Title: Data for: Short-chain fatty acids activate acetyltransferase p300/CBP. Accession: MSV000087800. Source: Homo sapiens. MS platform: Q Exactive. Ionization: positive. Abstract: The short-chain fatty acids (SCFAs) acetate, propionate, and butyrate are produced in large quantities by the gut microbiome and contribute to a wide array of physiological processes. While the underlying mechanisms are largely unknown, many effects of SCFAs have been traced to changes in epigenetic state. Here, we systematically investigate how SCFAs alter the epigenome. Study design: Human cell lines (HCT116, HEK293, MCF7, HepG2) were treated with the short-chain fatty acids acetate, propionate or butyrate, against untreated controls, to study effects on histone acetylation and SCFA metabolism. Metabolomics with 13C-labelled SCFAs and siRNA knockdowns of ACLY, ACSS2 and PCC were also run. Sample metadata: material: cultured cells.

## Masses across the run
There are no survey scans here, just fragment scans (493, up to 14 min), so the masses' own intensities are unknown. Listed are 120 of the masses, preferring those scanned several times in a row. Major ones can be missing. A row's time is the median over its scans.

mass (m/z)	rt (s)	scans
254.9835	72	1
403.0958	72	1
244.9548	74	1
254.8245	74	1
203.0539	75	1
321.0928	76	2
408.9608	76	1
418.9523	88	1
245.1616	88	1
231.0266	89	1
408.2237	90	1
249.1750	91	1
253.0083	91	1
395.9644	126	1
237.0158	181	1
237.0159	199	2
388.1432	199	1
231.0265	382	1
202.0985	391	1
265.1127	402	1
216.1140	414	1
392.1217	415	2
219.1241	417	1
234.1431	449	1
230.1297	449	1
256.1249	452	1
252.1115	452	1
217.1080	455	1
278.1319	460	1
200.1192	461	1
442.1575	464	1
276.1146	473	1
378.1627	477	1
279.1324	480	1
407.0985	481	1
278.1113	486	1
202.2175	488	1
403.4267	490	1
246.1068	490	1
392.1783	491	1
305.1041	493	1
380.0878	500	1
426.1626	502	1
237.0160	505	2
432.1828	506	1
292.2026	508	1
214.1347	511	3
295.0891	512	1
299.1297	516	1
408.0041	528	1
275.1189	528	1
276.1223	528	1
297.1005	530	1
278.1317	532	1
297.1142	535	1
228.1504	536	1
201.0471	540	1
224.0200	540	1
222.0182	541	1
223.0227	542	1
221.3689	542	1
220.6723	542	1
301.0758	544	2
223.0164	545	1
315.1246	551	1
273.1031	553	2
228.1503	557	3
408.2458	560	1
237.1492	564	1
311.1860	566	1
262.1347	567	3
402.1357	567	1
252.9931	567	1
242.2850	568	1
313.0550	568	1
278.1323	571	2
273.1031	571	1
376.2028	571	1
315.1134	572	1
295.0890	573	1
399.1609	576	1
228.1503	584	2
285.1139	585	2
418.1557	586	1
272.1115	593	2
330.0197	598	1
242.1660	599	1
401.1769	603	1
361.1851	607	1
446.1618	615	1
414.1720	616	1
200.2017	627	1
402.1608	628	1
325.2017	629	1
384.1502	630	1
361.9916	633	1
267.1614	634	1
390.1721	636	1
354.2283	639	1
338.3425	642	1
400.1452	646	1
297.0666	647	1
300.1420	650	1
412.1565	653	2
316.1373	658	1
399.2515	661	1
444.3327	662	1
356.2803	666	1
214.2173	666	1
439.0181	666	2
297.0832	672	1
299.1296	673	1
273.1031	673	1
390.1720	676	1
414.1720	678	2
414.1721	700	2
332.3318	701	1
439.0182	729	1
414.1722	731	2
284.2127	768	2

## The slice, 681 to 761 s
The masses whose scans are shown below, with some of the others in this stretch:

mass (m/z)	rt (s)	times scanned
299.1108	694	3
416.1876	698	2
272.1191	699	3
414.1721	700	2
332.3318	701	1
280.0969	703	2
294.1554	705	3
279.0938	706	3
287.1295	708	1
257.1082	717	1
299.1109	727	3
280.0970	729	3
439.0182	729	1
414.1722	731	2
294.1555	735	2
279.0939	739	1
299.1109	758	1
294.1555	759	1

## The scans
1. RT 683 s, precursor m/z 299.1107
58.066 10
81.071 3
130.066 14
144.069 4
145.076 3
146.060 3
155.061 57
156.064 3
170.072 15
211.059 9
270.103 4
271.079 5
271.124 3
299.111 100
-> Tentative composition C12H20NaO7+.

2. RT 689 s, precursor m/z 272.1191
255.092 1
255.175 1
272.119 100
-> The ion is C18H14N3+. A better scan would help confirm this.

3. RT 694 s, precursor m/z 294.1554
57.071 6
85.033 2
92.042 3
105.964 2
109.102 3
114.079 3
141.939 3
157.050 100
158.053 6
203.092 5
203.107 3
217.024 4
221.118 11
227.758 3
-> Likely Triethyl citrate, CCOC(=O)CC(O)(CC(=O)OCC)C(=O)OCC (C12H20O7, [M+NH4]+). (p = 0.89). Likely class: Carboxylic acids and derivatives. A better scan would help confirm this.
Candidates for C12H20O7 [M+NH4]+, with the chance of each:
  Triethyl citrate, CCOC(=O)CC(O)(CC(=O)OCC)C(=O)OCC, p=89%
  none of these, p=11%
Peak formulas, by exact mass:
  57.071 C4H9+
  157.050 C7H9O4+
  203.092 C9H15O5+ (C3H9NO2 lost)

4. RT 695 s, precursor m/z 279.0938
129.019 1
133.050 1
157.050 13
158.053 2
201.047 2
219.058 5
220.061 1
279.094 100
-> Tentative composition C18H16OP+.

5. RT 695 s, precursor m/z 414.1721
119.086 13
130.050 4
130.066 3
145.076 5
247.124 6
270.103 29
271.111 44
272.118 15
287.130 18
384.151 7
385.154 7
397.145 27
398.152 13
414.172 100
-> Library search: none. Formula candidates: C24H26ClN3Na+ 0.24. Precursor loses NH3 to 397.145. By mass alone: 145.076 C9H9N2+, 130.066 C9H8N+, 130.050 C5H8NO3+, 119.086 C9H11+.

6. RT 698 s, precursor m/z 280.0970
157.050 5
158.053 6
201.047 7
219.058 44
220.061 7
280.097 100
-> Tentative composition C18H16OP+. The selected precursor is its M+1 isotope peak.

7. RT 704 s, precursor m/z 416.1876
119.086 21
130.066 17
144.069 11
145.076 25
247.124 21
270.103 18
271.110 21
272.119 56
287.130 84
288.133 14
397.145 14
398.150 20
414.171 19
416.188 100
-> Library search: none. No formula scored well. By mass alone: 145.076 C9H9N2+, 130.066 C9H8N+, 119.086 C9H11+. Possible markers: 130.066 (indole methylene).

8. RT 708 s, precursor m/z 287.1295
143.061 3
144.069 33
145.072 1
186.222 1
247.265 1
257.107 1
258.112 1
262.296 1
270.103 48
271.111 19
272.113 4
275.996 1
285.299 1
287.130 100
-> Tentative composition C18H15N4+. (p = 0.67).
Peak formulas, by exact mass:
  143.061 C9H7N2+
  144.069 C9H8N2+•
  270.103 C18H12N3+ (NH3 lost)
  271.111 C18H13N3+•
  287.130 C18H15N4+ (precursor)

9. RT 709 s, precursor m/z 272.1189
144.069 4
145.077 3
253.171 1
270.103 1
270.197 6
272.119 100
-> Tentative composition C18H14N3+.

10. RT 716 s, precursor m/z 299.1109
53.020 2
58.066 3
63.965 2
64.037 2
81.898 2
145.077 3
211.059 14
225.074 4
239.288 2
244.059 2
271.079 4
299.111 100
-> Likely Triethyl citrate, CCOC(=O)CC(O)(CC(=O)OCC)C(=O)OCC (C12H20O7, [M+Na]+). (p = 0.88). Likely class: Carboxylic acids and derivatives. A better scan would help confirm this.
Candidates for C12H20O7 [M+Na]+, with the chance of each:
  Triethyl citrate, CCOC(=O)CC(O)(CC(=O)OCC)C(=O)OCC, p=88%
  none of these, p=12%
Peak formulas, by exact mass:
  211.059 C8H12NaO5+ (C4H8O2 lost)
  225.074 C9H14NaO5+ (C3H6O2 lost)
  271.079 C10H16NaO7+ (C2H4 lost)
  299.111 C12H20NaO7+ (precursor)

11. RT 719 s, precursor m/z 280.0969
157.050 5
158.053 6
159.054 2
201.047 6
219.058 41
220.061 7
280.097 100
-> Tentative composition C18H16OP+. The selected precursor is its M+1 isotope peak.

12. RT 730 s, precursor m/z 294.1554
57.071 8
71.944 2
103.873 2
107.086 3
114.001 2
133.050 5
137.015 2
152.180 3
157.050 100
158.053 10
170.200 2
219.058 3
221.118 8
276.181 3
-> Likely Triethyl citrate, CCOC(=O)CC(O)(CC(=O)OCC)C(=O)OCC (C12H20O7, [M+NH4]+). A better scan would help confirm this. (p = 0.89).
Candidates for C12H20O7 [M+NH4]+, with the chance of each:
  Triethyl citrate, CCOC(=O)CC(O)(CC(=O)OCC)C(=O)OCC, p=89%
  none of these, p=11%
Peak formulas, by exact mass:
  57.071 C4H9+
  133.050 C5H9O4+
  157.050 C7H9O4+

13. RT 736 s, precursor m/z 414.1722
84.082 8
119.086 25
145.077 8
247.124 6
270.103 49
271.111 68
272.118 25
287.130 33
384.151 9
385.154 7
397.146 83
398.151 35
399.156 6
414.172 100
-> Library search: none. Formula candidates: C20H30Cl2N3O2+ 0.54. The first would be C20H29Cl2N3O2 as [M+H]+. Assuming C20H30Cl2N3O2+: peaks explained: 397.146 C20H27Cl2N2O2+, 287.130 C11H25Cl2N2O2+, 272.118 C12H19ClN3O2+, 270.103 C11H22Cl2NO2+, 145.077 C9H9N2+, 119.086 C9H11+, 84.082 C5H10N+. Precursor loses NH3 to 397.146.

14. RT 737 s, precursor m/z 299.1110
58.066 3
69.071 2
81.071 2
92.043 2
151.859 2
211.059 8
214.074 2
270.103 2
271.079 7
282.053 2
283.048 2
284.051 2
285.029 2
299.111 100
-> [M+Na]+ of C12H20O7; a weak lead is Triethyl citrate, CCOC(=O)CC(O)(CC(=O)OCC)C(=O)OCC or something close to it.

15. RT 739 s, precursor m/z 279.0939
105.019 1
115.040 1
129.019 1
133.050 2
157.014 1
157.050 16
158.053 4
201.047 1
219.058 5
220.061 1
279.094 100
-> Tentative composition C18H16OP+.

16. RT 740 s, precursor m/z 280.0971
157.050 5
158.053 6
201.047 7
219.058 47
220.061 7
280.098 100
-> Tentative composition C18H16OP+. The selected precursor is its M+1 isotope peak.

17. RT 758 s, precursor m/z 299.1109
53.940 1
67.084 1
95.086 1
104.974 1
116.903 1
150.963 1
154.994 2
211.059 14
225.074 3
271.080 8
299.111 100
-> Likely Triethyl citrate, CCOC(=O)CC(O)(CC(=O)OCC)C(=O)OCC (C12H20O7, [M+Na]+). (p = 0.90). Likely class: Carboxylic acids and derivatives.
Candidates for C12H20O7 [M+Na]+, with the chance of each:
  Triethyl citrate, CCOC(=O)CC(O)(CC(=O)OCC)C(=O)OCC, p=90%
  none of these, p=10%
Peak formulas, by exact mass:
  95.086 C7H11+
  211.059 C8H12NaO5+ (C4H8O2 lost)
  225.074 C9H14NaO5+ (C3H6O2 lost)
  271.080 C10H16NaO7+ (C2H4 lost)
  299.111 C12H20NaO7+ (precursor)

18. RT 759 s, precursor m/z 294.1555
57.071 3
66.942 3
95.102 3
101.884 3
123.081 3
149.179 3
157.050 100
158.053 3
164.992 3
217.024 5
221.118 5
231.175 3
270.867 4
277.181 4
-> Likely Triethyl citrate, CCOC(=O)CC(O)(CC(=O)OCC)C(=O)OCC (C12H20O7, [M+NH4]+). A better scan would help confirm this. (p = 0.89).
Candidates for C12H20O7 [M+NH4]+, with the chance of each:
  Triethyl citrate, CCOC(=O)CC(O)(CC(=O)OCC)C(=O)OCC, p=89%
  none of these, p=11%
Peak formulas, by exact mass:
  157.050 C7H9O4+

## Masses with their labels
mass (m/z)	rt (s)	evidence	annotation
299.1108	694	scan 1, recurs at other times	tentatively C12H20NaO7+ (perhaps background, or a peak's tail)
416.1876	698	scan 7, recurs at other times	unassigned (perhaps background, or a peak's tail)
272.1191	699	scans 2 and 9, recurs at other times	probably C18H14N3+ (perhaps background, or a peak's tail)
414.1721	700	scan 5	unassigned
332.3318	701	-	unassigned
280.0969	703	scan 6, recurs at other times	perhaps an isotope peak of C18H16OP+ (perhaps background, or a peak's tail)
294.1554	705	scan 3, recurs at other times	likely Triethyl citrate, C12H20O7 [M+NH4]+, usually a lab contaminant (perhaps background, or a peak's tail)
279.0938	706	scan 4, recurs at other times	tentatively C18H16OP+ (perhaps background, or a peak's tail)
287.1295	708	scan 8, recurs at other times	tentatively C18H15N4+ (perhaps background, or a peak's tail)
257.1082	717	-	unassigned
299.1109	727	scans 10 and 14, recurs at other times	likely Triethyl citrate, C12H20O7 [M+Na]+, usually a lab contaminant (perhaps background, or a peak's tail)
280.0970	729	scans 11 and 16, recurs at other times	perhaps an isotope peak of C18H16OP+ (perhaps background, or a peak's tail)
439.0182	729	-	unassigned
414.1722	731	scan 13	unassigned
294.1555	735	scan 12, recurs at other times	likely Triethyl citrate, C12H20O7 [M+NH4]+, usually a lab contaminant (perhaps background, or a peak's tail)
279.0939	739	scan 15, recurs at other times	tentatively C18H16OP+ (perhaps background, or a peak's tail)
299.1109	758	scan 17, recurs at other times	likely Triethyl citrate, C12H20O7 [M+Na]+, usually a lab contaminant (perhaps background, or a peak's tail)
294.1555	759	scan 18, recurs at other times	likely Triethyl citrate, C12H20O7 [M+NH4]+, usually a lab contaminant (perhaps background, or a peak's tail)